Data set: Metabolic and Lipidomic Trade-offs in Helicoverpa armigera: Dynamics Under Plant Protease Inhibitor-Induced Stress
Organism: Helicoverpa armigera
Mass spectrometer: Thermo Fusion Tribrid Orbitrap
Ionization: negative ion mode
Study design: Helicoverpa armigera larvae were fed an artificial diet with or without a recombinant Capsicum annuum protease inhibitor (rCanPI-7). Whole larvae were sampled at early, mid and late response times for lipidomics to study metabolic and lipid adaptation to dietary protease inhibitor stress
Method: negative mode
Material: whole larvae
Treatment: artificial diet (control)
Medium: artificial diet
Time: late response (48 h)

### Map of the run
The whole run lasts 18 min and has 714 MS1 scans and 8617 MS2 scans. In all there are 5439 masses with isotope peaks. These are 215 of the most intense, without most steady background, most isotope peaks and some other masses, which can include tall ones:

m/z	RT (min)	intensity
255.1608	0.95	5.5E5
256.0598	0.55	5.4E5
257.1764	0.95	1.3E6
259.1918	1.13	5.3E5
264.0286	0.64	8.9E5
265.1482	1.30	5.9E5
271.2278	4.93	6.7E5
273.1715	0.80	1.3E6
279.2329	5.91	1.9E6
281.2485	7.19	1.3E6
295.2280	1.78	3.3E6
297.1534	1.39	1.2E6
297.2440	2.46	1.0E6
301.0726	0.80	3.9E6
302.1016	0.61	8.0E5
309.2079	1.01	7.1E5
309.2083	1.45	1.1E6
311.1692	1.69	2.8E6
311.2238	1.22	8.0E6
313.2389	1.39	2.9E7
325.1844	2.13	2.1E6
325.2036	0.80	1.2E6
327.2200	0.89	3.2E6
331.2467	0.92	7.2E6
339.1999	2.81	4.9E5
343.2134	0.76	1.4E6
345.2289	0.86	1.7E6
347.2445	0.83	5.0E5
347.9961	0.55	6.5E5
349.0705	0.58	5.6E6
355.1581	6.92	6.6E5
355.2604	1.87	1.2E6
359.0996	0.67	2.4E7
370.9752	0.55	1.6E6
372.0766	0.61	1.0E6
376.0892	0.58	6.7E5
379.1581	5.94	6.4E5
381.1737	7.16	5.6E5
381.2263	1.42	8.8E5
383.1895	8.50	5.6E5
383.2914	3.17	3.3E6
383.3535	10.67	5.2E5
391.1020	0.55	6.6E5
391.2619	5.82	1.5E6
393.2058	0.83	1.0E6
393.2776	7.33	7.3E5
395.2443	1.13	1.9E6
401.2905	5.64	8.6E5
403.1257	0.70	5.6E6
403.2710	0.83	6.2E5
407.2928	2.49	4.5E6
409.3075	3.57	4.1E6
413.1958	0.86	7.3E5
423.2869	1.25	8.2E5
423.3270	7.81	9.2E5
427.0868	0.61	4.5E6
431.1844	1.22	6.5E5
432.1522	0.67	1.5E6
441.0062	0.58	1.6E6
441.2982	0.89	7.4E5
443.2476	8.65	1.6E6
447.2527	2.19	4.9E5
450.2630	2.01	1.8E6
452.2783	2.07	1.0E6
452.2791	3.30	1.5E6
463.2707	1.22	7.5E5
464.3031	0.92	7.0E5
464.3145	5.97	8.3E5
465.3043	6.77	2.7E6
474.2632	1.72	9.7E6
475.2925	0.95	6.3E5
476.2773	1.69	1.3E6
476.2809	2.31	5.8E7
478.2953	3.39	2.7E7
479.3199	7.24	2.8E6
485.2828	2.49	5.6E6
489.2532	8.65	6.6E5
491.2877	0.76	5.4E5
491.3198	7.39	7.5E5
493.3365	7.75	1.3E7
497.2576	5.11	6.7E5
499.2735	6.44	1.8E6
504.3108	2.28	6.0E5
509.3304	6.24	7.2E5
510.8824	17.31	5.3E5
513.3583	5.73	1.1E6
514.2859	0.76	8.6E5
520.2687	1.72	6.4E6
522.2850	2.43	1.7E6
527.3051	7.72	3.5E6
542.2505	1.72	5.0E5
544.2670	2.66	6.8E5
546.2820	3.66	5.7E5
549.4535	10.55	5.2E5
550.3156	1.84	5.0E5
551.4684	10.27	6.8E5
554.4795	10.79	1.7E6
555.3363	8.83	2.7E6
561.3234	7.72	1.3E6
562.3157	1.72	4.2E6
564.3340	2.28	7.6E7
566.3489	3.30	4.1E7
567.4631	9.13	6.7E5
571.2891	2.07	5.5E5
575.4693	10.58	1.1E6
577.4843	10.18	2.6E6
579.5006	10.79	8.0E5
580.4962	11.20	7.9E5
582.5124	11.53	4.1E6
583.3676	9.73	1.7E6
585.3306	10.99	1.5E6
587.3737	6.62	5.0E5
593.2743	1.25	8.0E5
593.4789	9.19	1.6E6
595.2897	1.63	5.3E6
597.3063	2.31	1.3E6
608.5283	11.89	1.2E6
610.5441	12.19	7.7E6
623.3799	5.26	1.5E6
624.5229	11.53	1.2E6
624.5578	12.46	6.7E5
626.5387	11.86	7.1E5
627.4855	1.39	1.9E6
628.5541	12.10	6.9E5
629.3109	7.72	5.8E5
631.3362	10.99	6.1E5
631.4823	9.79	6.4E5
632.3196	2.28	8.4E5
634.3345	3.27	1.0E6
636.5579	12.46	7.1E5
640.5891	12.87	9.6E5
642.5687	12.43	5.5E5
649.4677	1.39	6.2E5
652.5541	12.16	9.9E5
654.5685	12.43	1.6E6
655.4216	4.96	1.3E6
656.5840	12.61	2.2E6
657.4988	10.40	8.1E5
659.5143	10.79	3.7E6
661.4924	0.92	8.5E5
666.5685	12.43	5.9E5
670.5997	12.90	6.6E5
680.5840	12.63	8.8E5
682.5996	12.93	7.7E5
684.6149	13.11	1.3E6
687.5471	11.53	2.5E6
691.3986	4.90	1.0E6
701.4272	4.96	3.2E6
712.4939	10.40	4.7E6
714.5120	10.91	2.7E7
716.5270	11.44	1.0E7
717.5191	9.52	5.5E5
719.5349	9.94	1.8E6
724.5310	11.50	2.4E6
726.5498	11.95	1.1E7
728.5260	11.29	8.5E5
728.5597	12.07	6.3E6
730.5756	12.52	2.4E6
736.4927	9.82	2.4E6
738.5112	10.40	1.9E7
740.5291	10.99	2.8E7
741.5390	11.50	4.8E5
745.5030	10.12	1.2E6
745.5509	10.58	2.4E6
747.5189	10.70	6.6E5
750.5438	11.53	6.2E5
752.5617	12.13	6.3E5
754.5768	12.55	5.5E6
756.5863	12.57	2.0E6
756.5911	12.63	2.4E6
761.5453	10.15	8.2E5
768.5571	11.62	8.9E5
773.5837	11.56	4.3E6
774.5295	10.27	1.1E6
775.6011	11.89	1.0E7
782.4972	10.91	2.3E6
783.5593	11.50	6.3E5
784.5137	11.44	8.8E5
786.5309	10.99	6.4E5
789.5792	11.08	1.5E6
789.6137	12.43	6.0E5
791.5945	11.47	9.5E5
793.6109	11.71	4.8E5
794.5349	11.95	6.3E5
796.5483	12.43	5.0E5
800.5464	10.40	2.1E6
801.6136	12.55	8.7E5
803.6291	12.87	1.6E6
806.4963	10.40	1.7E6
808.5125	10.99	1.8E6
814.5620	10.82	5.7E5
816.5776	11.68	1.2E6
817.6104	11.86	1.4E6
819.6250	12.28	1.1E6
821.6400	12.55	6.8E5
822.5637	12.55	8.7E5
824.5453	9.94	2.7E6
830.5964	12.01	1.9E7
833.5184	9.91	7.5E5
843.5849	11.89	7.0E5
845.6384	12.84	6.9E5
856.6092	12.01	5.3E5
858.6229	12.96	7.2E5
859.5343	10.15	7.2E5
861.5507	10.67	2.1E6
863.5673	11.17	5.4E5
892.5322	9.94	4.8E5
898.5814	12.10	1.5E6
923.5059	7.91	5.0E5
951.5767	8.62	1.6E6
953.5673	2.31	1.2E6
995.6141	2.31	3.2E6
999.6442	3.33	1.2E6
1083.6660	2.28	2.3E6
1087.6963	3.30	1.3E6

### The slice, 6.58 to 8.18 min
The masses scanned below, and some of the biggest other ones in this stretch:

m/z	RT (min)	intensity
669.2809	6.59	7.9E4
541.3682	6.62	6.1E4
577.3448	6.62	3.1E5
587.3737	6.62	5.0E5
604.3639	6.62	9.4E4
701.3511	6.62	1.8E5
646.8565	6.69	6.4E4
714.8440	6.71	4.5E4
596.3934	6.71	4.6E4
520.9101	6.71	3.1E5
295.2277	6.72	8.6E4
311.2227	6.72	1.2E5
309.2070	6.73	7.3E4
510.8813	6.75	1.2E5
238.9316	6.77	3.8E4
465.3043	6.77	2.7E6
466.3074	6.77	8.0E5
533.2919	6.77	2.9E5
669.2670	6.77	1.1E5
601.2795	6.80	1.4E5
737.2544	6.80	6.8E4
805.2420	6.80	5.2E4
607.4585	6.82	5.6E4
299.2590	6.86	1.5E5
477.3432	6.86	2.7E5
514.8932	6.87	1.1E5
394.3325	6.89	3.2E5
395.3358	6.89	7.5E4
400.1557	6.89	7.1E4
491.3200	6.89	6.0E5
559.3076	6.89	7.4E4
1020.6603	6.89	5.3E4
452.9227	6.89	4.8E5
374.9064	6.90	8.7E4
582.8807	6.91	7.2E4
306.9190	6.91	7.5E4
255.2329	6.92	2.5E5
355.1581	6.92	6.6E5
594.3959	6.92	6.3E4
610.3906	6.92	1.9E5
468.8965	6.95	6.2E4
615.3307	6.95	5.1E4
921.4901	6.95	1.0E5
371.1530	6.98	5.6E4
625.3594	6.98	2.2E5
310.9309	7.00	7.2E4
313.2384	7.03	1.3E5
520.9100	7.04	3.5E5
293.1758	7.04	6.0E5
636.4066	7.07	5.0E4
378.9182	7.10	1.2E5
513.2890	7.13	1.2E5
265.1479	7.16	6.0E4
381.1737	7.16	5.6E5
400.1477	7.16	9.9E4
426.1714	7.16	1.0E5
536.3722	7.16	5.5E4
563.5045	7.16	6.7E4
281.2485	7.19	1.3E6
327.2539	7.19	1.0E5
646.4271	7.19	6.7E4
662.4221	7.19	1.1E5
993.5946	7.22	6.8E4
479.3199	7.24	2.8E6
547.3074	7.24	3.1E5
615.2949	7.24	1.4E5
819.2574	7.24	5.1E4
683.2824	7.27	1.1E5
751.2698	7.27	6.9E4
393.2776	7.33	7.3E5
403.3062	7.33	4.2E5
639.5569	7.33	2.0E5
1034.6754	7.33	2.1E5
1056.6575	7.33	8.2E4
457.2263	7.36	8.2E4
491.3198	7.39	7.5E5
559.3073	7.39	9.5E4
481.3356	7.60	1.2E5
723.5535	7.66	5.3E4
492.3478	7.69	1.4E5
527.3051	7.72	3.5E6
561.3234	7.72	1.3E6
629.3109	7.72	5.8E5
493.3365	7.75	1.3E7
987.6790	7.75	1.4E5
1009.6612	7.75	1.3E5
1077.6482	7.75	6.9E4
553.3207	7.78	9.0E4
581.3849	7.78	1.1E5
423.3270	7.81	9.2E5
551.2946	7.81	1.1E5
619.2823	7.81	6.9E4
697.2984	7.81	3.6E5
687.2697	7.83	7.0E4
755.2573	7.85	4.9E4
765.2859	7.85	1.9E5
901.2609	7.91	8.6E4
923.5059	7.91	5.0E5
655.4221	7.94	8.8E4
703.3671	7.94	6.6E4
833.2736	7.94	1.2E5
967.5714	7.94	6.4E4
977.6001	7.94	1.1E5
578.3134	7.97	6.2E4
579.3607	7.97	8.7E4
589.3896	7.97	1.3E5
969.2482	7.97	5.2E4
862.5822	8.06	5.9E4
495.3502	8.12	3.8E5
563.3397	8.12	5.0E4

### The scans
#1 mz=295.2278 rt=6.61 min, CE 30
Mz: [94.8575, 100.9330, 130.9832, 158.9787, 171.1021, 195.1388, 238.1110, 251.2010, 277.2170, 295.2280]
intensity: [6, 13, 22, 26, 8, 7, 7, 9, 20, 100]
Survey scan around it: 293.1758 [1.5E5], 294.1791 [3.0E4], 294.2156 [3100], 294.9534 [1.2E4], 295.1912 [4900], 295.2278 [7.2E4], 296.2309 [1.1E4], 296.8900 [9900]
Ion formula C18H31O3-; adduct and structure open.

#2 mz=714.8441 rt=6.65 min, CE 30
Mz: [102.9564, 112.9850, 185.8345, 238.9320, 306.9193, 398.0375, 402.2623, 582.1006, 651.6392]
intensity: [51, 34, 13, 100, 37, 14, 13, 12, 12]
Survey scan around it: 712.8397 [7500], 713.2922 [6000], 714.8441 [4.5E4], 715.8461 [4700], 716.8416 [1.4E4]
Likely salt cluster ion: C10H10O20ClNa10-.

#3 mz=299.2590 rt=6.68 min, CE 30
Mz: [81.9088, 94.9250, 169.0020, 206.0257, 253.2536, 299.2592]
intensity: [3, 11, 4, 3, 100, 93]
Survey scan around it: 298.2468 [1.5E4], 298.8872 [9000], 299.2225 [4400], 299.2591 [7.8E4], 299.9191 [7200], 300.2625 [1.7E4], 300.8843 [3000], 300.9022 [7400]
Ion formula C18H35O3-; adduct and structure open. Class: Fatty Acyls.
Assigned peaks:
299.2592 = C18H35O3- (precursor)
253.2536 = C17H33O- loss of CH2O2

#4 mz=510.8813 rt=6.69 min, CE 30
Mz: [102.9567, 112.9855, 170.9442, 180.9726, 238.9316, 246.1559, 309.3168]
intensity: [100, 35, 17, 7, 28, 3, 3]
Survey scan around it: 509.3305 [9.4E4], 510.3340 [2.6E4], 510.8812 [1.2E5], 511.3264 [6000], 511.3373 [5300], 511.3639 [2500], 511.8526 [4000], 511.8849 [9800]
Reads as inorganic or metal-containing ion.

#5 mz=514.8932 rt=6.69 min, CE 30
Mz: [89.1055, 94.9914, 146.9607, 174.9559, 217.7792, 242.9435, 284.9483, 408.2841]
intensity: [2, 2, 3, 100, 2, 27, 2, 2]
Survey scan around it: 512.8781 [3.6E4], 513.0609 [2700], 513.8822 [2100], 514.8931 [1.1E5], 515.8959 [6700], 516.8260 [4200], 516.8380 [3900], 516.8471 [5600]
Reads as inorganic or metal-containing ion.

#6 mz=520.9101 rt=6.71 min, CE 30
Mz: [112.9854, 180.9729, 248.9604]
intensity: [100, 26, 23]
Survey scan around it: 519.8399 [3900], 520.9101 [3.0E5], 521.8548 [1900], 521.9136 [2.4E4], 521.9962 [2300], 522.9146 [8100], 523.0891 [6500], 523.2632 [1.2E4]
Reads as inorganic or metal-containing ion.

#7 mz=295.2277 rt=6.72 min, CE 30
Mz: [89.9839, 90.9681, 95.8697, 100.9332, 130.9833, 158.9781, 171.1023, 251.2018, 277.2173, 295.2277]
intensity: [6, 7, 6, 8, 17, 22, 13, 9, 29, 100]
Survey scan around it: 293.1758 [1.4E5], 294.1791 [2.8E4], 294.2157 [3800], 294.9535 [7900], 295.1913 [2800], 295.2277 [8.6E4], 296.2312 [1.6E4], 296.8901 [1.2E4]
Ion formula C18H31O3-; adduct and structure open. May be an in-source fragment.

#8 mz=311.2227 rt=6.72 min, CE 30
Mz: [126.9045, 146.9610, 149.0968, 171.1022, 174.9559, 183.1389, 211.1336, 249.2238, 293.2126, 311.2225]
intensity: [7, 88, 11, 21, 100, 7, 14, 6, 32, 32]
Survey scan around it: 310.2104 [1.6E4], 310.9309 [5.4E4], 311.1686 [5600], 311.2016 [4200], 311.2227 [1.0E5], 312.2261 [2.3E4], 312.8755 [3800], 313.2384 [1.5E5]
Tentative composition C18H31O4-. Much of the strong signal is not assigned to this ion.

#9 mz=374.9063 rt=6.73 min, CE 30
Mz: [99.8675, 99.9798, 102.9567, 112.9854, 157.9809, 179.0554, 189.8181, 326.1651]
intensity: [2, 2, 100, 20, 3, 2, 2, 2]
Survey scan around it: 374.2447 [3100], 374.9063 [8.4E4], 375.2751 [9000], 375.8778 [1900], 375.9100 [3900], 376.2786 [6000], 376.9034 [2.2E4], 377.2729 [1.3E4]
Likely salt cluster ion: C5H5O10ClNa5-.

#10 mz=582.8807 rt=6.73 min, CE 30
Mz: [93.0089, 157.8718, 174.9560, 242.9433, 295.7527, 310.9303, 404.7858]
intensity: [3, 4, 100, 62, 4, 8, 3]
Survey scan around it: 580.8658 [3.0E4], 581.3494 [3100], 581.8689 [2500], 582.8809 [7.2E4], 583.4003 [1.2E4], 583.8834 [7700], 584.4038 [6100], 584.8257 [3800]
Reads as inorganic or metal-containing ion.

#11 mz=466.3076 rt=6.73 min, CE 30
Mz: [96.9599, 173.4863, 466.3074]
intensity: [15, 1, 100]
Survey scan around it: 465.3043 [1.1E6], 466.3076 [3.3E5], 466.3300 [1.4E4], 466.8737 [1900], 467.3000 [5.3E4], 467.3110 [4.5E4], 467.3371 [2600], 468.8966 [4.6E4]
Tentative composition C27H45O4S-. The selected precursor is its M+1 isotope peak.

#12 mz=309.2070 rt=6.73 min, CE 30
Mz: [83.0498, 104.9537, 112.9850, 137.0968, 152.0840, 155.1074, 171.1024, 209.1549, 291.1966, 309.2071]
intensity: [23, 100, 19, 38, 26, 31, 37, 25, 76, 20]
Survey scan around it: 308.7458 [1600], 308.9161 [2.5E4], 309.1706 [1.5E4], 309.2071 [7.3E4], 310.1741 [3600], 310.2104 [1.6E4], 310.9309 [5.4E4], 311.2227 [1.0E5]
Ion formula C18H29O4-; adduct and structure open.
Assigned peaks:
309.2071 = C18H29O4- (precursor)
291.1966 = C18H27O3- loss of H2O
209.1549 = C13H21O2- loss of C5H8O2
171.1024 = C9H15O3- loss of C9H14O
155.1074 = C9H15O2- loss of C9H14O2
152.0840 = C9H12O2-•
137.0968 = C9H13O- loss of C9H16O3
83.0498 = C5H7O-

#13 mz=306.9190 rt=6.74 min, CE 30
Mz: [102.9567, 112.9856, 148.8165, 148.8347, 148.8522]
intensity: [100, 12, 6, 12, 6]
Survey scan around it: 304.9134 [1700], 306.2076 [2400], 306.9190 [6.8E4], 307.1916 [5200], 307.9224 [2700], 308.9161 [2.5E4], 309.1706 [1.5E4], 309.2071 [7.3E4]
Reads as inorganic or metal-containing ion.

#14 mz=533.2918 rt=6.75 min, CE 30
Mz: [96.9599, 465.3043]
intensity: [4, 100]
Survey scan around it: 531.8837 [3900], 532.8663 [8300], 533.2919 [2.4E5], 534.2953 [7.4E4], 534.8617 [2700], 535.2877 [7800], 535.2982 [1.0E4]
Ion C28H46NaO6S-, likely [M-H+HCOONa]- of C27H46O4S; structure open. Class: Steroids and steroid derivatives. Another ion of the same compound would help confirm this.

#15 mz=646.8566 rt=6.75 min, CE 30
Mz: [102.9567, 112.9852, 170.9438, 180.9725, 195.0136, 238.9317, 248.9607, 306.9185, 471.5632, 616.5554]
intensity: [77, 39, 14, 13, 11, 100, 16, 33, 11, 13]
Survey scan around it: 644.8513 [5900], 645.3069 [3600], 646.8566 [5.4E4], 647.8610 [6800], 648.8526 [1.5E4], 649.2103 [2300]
Reads as inorganic or metal-containing ion.

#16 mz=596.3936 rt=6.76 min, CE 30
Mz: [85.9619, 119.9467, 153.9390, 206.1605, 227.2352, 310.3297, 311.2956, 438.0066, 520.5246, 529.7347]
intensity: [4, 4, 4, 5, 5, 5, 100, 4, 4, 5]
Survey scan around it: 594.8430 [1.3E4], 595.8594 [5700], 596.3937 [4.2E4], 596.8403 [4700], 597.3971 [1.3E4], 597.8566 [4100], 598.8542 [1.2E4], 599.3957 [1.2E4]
Tentative composition C29H59NO9P-. Class: Glycerophospholipids.
Assigned peaks:
311.2956 = C20H39O2-

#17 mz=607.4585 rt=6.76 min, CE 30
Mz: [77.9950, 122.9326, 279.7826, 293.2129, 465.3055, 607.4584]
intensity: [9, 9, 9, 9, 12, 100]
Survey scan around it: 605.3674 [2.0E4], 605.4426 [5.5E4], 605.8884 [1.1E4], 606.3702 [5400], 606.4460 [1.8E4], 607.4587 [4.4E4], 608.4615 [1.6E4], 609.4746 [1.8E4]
Tentative composition C36H63O7-. This scan alone may not settle the call.

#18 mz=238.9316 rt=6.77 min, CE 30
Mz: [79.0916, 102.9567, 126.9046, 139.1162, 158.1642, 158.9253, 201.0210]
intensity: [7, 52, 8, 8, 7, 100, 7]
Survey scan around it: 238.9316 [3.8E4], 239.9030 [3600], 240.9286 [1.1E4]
Reads as inorganic or metal-containing ion. This scan alone may not settle the call.

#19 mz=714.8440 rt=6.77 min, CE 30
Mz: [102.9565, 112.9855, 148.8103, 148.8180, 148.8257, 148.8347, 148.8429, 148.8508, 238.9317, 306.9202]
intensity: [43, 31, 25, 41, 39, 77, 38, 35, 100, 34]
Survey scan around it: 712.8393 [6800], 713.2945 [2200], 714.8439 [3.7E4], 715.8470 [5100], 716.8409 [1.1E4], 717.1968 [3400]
Likely salt cluster ion: C10H10O20ClNa10-.

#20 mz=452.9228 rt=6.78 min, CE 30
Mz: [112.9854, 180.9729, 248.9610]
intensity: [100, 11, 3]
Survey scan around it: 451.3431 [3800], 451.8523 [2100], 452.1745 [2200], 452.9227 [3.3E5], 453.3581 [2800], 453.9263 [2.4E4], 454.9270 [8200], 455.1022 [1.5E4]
Likely salt cluster ion: C7H7O14Na6-.

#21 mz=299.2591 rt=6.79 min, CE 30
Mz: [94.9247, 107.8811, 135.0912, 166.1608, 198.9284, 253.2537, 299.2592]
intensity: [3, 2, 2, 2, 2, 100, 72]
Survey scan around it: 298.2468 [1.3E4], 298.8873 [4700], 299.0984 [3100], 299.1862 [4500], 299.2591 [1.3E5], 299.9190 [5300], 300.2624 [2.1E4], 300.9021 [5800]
Ion formula C18H35O3-; adduct and structure open. Class: Fatty Acyls.
Assigned peaks:
299.2592 = C18H35O3- (precursor)
253.2537 = C17H33O- loss of CH2O2

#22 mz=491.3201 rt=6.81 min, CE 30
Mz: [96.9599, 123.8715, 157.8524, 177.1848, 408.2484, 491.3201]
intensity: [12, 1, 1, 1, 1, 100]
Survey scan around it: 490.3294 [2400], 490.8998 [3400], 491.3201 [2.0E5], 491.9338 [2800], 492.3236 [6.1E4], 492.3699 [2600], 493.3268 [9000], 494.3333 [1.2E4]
[M-H]- of C29H48O4S; probably CCC(C=CC(C)C1CCC2C3CC=C4CC(OS(=O)(=O)O)CCC4(C)C3CCC12C)C(C)C or a near isomer. Class: Steroids and steroid derivatives.
Assigned peaks:
491.3201 = C29H47O4S- (precursor)
96.9599 = HO4S-
Possible structures for C29H48O4S [M-H]- (probability):
0.35 CCC(C=CC(C)C1CCC2C3CC=C4CC(OS(=O)(=O)O)CCC4(C)C3CCC12C)C(C)C
0.10 C=C(C)C(C)C(C)CC(C)C1CCC2C3CC=C4CC(OS(=O)(=O)O)CCC4(C)C3CCC12C
0.09 Hymenosulfate, CC(=CC(C)C1CCC2C3CC=C4CC(OS(=O)(=O)O)CCC4(C)C3CCC12C)C(C)C(C)C
0.07 CC(C)C(CCC(C)C1CCC2C3CC=C4C5CC5(C)CCC4(C)C3CCC12C)OS(=O)(=O)O
0.06 C=C(C)C(C)C=CC(C)C1CCC2(C)C3CCC4CC(OS(=O)(=O)O)CCC4(C)C3CCC12C
0.33 something else

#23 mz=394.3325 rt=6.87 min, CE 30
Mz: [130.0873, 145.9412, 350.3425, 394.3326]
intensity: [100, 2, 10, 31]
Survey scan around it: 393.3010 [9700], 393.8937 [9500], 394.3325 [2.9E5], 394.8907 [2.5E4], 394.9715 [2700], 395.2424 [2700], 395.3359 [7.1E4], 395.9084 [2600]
Ion C24H44NO3-, likely [M-H]- of C24H45NO3; structure open. Class: Carboxylic acids and derivatives.
Assigned peaks:
394.3326 = C24H44NO3- (precursor)
350.3425 = C23H44NO- loss of CO2
130.0873 = C6H12NO2-

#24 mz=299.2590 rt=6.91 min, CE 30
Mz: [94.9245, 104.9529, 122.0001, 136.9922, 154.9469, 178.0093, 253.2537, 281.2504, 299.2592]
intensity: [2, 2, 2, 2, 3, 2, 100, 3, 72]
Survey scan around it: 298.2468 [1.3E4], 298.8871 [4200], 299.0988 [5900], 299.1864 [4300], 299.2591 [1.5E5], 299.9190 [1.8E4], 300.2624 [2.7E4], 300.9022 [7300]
Ion formula C18H35O3-; adduct and structure open. Class: Fatty Acyls.
Assigned peaks:
299.2592 = C18H35O3- (precursor)
253.2537 = C17H33O- loss of CH2O2

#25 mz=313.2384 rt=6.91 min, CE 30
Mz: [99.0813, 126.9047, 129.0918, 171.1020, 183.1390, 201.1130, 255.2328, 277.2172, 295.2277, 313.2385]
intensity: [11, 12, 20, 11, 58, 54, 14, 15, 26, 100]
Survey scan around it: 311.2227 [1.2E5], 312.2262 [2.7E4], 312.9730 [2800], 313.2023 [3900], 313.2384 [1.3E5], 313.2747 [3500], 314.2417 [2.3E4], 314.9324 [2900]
Ion formula C18H33O4-; adduct and structure open. Class: Fatty Acyls.
Assigned peaks:
313.2385 = C18H33O4- (precursor)
295.2277 = C18H31O3- loss of H2O
277.2172 = C18H29O2- loss of 2 H2O
255.2328 = C16H31O2- loss of C2H2O2
201.1130 = C10H17O4- loss of C8H16
183.1390 = C11H19O2- loss of C7H14O2
171.1020 = C9H15O3- loss of C9H18O
129.0918 = C7H13O2- loss of C11H20O2
99.0813 = C6H11O-

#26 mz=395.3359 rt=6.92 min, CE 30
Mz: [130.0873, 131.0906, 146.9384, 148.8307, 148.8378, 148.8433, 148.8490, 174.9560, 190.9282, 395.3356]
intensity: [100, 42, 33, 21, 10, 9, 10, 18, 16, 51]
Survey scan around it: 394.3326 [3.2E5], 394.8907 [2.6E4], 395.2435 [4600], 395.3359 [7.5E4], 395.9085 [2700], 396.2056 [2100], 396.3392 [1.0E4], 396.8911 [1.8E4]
Tentative composition C24H44NO3-. The selected precursor is its M+1 isotope peak.

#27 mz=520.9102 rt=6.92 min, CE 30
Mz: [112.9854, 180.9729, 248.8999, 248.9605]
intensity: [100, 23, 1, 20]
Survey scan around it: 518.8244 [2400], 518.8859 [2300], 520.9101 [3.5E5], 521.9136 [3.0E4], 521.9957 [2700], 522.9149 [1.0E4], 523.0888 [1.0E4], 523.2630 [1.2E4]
Reads as inorganic or metal-containing ion.

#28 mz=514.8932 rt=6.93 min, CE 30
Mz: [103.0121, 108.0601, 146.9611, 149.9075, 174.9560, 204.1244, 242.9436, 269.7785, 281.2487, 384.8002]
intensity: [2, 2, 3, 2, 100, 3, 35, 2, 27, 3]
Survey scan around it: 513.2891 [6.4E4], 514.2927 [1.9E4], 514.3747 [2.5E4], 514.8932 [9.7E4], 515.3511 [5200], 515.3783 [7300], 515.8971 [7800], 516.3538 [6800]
Reads as inorganic or metal-containing ion. This scan alone may not settle the call.

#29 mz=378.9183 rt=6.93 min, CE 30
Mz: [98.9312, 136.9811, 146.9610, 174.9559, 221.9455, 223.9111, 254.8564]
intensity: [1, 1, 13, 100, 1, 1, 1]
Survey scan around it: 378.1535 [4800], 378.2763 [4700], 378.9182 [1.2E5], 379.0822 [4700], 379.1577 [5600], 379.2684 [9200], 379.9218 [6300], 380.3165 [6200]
Reads as inorganic or metal-containing ion.

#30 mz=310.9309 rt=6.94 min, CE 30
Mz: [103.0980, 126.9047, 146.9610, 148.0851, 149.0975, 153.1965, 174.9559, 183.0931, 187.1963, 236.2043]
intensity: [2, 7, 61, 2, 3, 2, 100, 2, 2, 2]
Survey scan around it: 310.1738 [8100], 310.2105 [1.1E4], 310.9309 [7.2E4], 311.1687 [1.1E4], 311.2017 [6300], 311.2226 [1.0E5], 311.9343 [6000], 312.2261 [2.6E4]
Reads as inorganic or metal-containing ion. The spectrum may be mixed.

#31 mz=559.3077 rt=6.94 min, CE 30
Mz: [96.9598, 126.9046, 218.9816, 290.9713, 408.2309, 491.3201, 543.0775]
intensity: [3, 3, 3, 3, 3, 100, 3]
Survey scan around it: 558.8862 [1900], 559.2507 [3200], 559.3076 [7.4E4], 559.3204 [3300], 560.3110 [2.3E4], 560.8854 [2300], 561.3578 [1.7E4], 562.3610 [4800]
Appears at about the same time as scan 22, and together they fit one molecule, C29H48O4S, as [M-H]- there and [M-H+HCOONa]- here. The ion is then C30H48NaO6S-.

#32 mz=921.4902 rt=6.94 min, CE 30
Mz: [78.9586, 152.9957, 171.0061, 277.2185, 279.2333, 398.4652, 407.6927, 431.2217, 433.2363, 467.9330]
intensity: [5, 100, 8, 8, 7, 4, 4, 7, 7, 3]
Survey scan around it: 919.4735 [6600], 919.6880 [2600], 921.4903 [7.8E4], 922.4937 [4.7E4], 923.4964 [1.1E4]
Tentatively CCC=CC=CC=CCCCCCCCCCC(=O)OCC(O)COP(=O)(O)OCC(O)COP(=O)(O)OCC(O)COC(=O)CCCCCCCCC=CC=CCCCCC or a related isomer (C45H80O15P2, [M-H]-). Class: Glycerophospholipids.
Assigned peaks:
279.2333 = C18H31O2-
277.2185 = C18H29O2-
171.0061 = C3H8O6P-
152.9957 = C3H6O5P-
78.9586 = O3P-
Possible structures for C45H80O15P2 [M-H]- (probability):
0.42 CCC=CC=CC=CCCCCCCCCCC(=O)OCC(O)COP(=O)(O)OCC(O)COP(=O)(O)OCC(O)COC(=O)CCCCCCCCC=CC=CCCCCC
0.58 something else

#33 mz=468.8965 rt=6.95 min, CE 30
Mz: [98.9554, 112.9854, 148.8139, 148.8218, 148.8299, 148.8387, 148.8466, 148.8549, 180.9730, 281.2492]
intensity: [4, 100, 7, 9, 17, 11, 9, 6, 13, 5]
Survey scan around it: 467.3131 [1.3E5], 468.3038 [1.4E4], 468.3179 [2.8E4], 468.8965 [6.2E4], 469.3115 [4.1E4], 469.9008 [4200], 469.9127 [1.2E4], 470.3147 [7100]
Reads as inorganic or metal-containing ion. The spectrum may be mixed.

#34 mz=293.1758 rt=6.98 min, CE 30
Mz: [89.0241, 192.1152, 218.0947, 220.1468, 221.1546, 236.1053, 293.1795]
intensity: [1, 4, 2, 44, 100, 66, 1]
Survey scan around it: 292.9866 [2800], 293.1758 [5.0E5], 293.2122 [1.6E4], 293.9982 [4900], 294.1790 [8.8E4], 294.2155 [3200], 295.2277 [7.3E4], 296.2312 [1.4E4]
Formula only (level 4): ion C17H25O4-; adduct uncertain.
Assigned peaks:
236.1053 = C13H16O4-•
221.1546 = C14H21O2- loss of C3H4O2
220.1468 = C14H20O2-•

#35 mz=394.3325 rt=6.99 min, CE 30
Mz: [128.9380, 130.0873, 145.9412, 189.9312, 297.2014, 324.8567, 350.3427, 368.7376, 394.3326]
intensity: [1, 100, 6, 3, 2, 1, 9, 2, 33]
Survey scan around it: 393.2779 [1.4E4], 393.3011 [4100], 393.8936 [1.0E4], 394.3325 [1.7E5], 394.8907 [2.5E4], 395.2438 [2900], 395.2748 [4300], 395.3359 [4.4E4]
Ion C24H44NO3-, likely [M-H]- of C24H45NO3; structure open.
Assigned peaks:
394.3326 = C24H44NO3- (precursor)
350.3427 = C23H44NO- loss of CO2
130.0873 = C6H12NO2-

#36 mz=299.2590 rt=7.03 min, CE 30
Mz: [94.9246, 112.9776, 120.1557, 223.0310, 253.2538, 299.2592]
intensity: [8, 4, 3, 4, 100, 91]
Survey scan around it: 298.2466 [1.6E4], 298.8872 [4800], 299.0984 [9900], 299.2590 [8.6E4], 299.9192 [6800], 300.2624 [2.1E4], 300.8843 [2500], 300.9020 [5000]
Ion formula C18H35O3-; adduct and structure open. Class: Fatty Acyls.
Assigned peaks:
299.2592 = C18H35O3- (precursor)
253.2538 = C17H33O- loss of CH2O2

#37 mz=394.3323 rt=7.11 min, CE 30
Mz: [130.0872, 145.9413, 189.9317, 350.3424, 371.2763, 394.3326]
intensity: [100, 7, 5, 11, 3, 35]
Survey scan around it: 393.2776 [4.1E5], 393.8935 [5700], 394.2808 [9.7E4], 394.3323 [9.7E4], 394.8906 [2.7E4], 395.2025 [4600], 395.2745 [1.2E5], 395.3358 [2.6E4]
Ion C24H44NO3-, likely [M-H]- of C24H45NO3; structure open.
Assigned peaks:
394.3326 = C24H44NO3- (precursor)
350.3424 = C23H44NO- loss of CO2
130.0872 = C6H12NO2-

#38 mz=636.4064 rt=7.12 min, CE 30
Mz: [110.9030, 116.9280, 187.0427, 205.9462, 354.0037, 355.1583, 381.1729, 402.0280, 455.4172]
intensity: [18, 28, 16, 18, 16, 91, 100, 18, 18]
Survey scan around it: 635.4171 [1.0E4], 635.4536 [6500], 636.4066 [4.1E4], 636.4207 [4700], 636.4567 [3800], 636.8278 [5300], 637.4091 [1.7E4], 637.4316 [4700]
Ranked ion formulas (unconfirmed): C34H58N3O6S- 0.11.

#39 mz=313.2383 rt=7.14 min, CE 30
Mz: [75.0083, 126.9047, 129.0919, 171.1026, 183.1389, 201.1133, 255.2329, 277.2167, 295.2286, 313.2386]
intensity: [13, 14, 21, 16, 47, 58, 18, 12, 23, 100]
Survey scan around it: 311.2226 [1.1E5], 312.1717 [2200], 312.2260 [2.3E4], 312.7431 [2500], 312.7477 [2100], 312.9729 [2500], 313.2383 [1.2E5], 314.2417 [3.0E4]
Ion C18H33O4-, likely [M-H]- of C18H34O4; structure open. Class: Fatty Acyls.
Assigned peaks:
313.2386 = C18H33O4- (precursor)
295.2286 = C18H31O3- loss of H2O
277.2167 = C18H29O2- loss of 2 H2O
255.2329 = C16H31O2- loss of C2H2O2
201.1133 = C10H17O4- loss of C8H16
183.1389 = C11H19O2- loss of C7H14O2
171.1026 = C9H15O3- loss of C9H18O
129.0919 = C7H13O2- loss of C11H20O2
75.0083 = C2H3O3-

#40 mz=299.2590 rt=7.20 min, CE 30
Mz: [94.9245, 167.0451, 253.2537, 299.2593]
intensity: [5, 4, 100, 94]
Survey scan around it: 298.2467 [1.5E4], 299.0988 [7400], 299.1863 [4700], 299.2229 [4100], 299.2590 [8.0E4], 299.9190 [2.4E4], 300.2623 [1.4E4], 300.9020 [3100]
Ion formula C18H35O3-; adduct and structure open. Class: Fatty Acyls.
Assigned peaks:
299.2593 = C18H35O3- (precursor)
253.2537 = C17H33O- loss of CH2O2

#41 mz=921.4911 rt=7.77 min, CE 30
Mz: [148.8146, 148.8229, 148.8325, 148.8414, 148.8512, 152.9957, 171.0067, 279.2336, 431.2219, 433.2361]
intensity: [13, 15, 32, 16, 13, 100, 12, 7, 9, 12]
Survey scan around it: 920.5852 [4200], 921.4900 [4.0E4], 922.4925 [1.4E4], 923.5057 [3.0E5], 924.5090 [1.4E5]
Ion C45H79O15P2-, likely [M-H]- of C45H80O15P2; structure open. This scan alone may not settle the call.
Assigned peaks:
279.2336 = C18H31O2-
171.0067 = C3H8O6P-
152.9957 = C3H6O5P-
Possible structures for C45H80O15P2 [M-H]- (probability):
0.04 CCC=CC=CC=CC=CCCCCCC(=O)OCC(O)COP(=O)(O)OCC(O)COP(=O)(O)OCC(O)COC(=O)CCCCCCCCCC=CCCCCCCCC
0.03 CCC=CC=CC=CC=CCCCCCCCC(=O)OCC(O)COP(=O)(O)OCC(O)COP(=O)(O)OCC(O)COC(=O)CCCCCCCCCC=CCCCCCC
0.03 CCC=CC=CC=CC=CC=CCCCCCC(=O)OCC(O)COP(=O)(O)OCC(O)COP(=O)(O)OCC(O)COC(=O)CCCCCCCCCCCCCCCCC
0.03 CCC=CC=CC=CCCCCCCCCCC(=O)OCC(O)COP(=O)(O)OCC(O)COP(=O)(O)OCC(O)COC(=O)CCCCCCCCC=CC=CCCCCC
0.87 something else

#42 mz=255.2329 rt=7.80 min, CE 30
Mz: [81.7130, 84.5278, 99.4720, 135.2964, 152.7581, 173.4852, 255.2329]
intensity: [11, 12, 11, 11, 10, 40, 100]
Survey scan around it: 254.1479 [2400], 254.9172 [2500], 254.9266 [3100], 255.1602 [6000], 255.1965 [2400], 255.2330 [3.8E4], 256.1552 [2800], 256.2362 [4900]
Tentative composition C16H31O2-. This scan alone may not settle the call.

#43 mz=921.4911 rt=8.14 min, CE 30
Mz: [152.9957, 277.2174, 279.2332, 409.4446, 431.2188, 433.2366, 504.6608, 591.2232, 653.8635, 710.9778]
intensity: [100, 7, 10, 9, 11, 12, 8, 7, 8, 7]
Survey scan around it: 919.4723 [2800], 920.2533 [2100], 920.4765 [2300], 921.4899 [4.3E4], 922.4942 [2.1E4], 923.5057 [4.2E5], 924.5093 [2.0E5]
Ion C45H79O15P2-, likely [M-H]- of C45H80O15P2; structure open. Class: Glycerophospholipids.
Assigned peaks:
431.2188 = C21H36O7P-
279.2332 = C18H31O2-
277.2174 = C18H29O2-
152.9957 = C3H6O5P-
Possible structures for C45H80O15P2 [M-H]- (probability):
0.13 CCC=CC=CC=CCCCCCCCCCC(=O)OCC(O)COP(=O)(O)OCC(O)COP(=O)(O)OCC(O)COC(=O)CCCCCCCCC=CC=CCCCCC
0.05 CCC=CC=CC=CC=CCCCCCCCC(=O)OCC(O)COP(=O)(O)OCC(O)COP(=O)(O)OCC(O)COC(=O)CCCCCCCCCC=CCCCCCC
0.04 CCC=CC=CC=CCCCCCCCC(=O)OCC(O)COP(=O)(O)OCC(O)COP(=O)(O)OCC(O)COC(=O)CCCCCCCCCC=CCC=CCCCCC
0.04 CCC=CC=CC=CC=CCCCCCC(=O)OCC(O)COP(=O)(O)OCC(O)COP(=O)(O)OCC(O)COC(=O)CCCCCCCCCC=CCCCCCCCC
0.04 CCC=CC=CC=CC=CC=CCCCCCC(=O)OCC(O)COP(=O)(O)OCC(O)COP(=O)(O)OCC(O)COC(=O)CCCCCCCCCCCCCCCCC
0.70 something else

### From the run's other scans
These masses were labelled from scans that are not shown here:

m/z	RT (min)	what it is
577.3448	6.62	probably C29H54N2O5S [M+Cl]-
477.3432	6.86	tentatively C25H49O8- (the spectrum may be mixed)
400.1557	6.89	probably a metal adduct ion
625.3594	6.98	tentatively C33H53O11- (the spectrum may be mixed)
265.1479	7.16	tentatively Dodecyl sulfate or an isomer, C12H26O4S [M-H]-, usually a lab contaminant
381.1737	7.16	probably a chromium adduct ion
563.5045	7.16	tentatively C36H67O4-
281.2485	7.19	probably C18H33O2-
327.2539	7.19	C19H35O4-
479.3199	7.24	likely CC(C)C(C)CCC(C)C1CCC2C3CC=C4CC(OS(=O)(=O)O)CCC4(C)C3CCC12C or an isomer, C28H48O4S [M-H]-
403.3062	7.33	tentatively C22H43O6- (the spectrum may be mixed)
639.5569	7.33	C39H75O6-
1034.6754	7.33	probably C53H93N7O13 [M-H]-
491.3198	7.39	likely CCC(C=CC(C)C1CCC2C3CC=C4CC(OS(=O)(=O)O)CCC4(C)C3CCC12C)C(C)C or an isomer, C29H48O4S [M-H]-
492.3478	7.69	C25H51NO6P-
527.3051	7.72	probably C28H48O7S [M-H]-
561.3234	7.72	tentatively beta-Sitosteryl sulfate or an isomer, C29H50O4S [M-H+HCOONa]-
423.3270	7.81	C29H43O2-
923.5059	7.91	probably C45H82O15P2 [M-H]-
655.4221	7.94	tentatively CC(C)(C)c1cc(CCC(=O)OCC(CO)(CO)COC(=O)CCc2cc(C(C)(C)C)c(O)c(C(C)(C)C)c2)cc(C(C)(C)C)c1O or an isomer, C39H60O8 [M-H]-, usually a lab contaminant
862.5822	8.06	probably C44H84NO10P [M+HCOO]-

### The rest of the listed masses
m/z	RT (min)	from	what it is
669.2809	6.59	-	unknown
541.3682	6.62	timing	probably [M-H]- of the molecule that gives 577.3448 (C29H54N2O5S)
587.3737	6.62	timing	probably [M+HCOO]- of the molecule that gives 577.3448 (C29H54N2O5S)
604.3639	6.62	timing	probably [M+NO3]- of the molecule that gives 577.3448 (C29H54N2O5S)
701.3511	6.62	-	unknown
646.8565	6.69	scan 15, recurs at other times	probably an inorganic or metal-containing ion (perhaps background, or a peak's tail)
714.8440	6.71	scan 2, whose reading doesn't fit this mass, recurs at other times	unknown (perhaps background, or a peak's tail)
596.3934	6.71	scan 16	tentatively C29H59NO9P-
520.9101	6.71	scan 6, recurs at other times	probably an inorganic or metal-containing ion (perhaps background, or a peak's tail)
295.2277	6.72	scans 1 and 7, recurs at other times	probably C18H31O3- (perhaps background, or a peak's tail)
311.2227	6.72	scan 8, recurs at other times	tentatively C18H31O4- (the spectrum may be mixed) (perhaps background, or a peak's tail)
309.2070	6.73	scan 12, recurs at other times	C18H29O4- (perhaps background, or a peak's tail)
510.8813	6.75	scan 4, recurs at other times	probably an inorganic or metal-containing ion (perhaps background, or a peak's tail)
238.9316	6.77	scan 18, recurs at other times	probably an inorganic or metal-containing ion (perhaps background, or a peak's tail)
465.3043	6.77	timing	probably [M-H]- of the molecule that gives 533.2919 (C27H46O4S)
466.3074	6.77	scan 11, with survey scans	probably an isotope peak of 465.3043
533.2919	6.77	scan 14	probably C27H46O4S [M-H+HCOONa]-
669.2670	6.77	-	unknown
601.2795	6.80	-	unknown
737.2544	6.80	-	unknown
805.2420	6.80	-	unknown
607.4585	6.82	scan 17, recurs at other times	tentatively C36H63O7- (perhaps background, or a peak's tail)
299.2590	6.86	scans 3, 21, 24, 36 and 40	C18H35O3-
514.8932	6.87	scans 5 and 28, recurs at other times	probably an inorganic or metal-containing ion (perhaps background, or a peak's tail)
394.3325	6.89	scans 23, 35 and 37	probably C24H45NO3 [M-H]-
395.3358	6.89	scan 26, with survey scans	probably an isotope peak of 394.3325
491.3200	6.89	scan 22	likely CCC(C=CC(C)C1CCC2C3CC=C4CC(OS(=O)(=O)O)CCC4(C)C3CCC12C)C(C)C or an isomer, C29H48O4S [M-H]-
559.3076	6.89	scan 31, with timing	probably [M-H+HCOONa]- of the molecule that gives 491.3200 (C29H48O4S)
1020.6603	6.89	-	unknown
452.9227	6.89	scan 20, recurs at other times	probably a salt cluster ion (perhaps background, or a peak's tail)
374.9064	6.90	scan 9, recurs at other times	probably a salt cluster ion (perhaps background, or a peak's tail)
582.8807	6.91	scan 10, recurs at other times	probably an inorganic or metal-containing ion (perhaps background, or a peak's tail)
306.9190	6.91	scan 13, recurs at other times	probably an inorganic or metal-containing ion (perhaps background, or a peak's tail)
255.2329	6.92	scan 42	tentatively C16H31O2-
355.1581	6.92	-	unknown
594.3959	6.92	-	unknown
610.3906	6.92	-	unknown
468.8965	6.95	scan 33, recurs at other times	probably an inorganic or metal-containing ion (perhaps background, or a peak's tail)
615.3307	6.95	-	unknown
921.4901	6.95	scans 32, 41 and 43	tentatively CCC=CC=CC=CCCCCCCCCCC(=O)OCC(O)COP(=O)(O)OCC(O)COP(=O)(O)OCC(O)COC(=O)CCCCCCCCC=CC=CCCCCC or an isomer, C45H80O15P2 [M-H]-
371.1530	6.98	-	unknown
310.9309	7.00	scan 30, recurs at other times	probably an inorganic or metal-containing ion (perhaps background, or a peak's tail)
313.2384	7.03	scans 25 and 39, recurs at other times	probably C18H34O4 [M-H]- (perhaps background, or a peak's tail)
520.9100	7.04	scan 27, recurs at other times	probably an inorganic or metal-containing ion (perhaps background, or a peak's tail)
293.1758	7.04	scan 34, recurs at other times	C17H25O4- (perhaps background, or a peak's tail)
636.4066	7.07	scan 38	unknown
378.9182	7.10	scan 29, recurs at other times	probably an inorganic or metal-containing ion (perhaps background, or a peak's tail)
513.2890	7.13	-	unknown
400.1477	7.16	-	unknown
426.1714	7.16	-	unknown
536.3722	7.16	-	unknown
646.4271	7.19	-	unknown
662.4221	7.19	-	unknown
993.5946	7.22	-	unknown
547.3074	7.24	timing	probably [M-H+HCOONa]- of the molecule that gives 479.3199 (C28H48O4S)
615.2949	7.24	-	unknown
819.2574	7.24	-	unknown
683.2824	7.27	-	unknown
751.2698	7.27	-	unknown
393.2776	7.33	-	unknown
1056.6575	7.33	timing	probably [M+Na-2H]- of the molecule that gives 1034.6754 (C53H93N7O13)
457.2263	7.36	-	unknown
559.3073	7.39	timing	probably [M-H+HCOONa]- of the molecule that gives 491.3198 (C29H48O4S)
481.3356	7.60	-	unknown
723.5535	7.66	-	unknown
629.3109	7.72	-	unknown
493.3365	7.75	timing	probably [M-H]- of the molecule that gives 561.3234 (tentatively beta-Sitosteryl sulfate or an isomer)
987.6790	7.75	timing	probably [2M-H]- of the molecule that gives 561.3234 (tentatively beta-Sitosteryl sulfate or an isomer)
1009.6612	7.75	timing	probably [2M+Na-2H]- of the molecule that gives 561.3234 (tentatively beta-Sitosteryl sulfate or an isomer)
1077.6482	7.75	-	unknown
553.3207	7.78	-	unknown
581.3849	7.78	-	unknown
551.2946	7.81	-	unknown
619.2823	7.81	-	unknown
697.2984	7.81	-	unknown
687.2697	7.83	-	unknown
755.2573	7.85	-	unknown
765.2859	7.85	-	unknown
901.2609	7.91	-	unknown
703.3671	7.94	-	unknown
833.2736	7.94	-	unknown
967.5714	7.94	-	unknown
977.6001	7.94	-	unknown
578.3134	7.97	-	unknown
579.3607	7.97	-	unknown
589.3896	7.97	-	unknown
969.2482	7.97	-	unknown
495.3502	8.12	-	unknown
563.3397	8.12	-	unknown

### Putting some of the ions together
- At 6.62 min, 4 masses probably come from one molecule, C29H54N2O5S: 577.3448 [M+Cl]-, 541.3682 [M-H]-, 587.3737 [M+HCOO]- and 604.3639 [M+NO3]-.
- At 6.77 min, 2 masses probably come from one molecule, C27H46O4S: 533.2919 [M-H+HCOONa]- and 465.3043 [M-H]-.
- At 6.89 min, 2 masses probably come from one molecule, likely CCC(C=CC(C)C1CCC2C3CC=C4CC(OS(=O)(=O)O)CCC4(C)C3CCC12C)C(C)C or an isomer (C29H48O4S): 491.3200 [M-H]- and 559.3076 [M-H+HCOONa]-.
- At 7.24 min, 2 masses probably come from one molecule, likely CC(C)C(C)CCC(C)C1CCC2C3CC=C4CC(OS(=O)(=O)O)CCC4(C)C3CCC12C or an isomer (C28H48O4S): 479.3199 [M-H]- and 547.3074 [M-H+HCOONa]-.
- At 7.33 min, 2 masses probably come from one molecule, C53H93N7O13: 1034.6754 [M-H]- and 1056.6575 [M+Na-2H]-.
- At 7.39 min, 2 masses probably come from one molecule, likely CCC(C=CC(C)C1CCC2C3CC=C4CC(OS(=O)(=O)O)CCC4(C)C3CCC12C)C(C)C or an isomer (C29H48O4S): 491.3198 [M-H]- and 559.3073 [M-H+HCOONa]-.
- At 7.72 min, 4 masses probably come from one molecule, tentatively beta-Sitosteryl sulfate or an isomer (C29H50O4S): 561.3234 [M-H+HCOONa]-, 493.3365 [M-H]-, 987.6790 [2M-H]- and 1009.6612 [2M+Na-2H]-.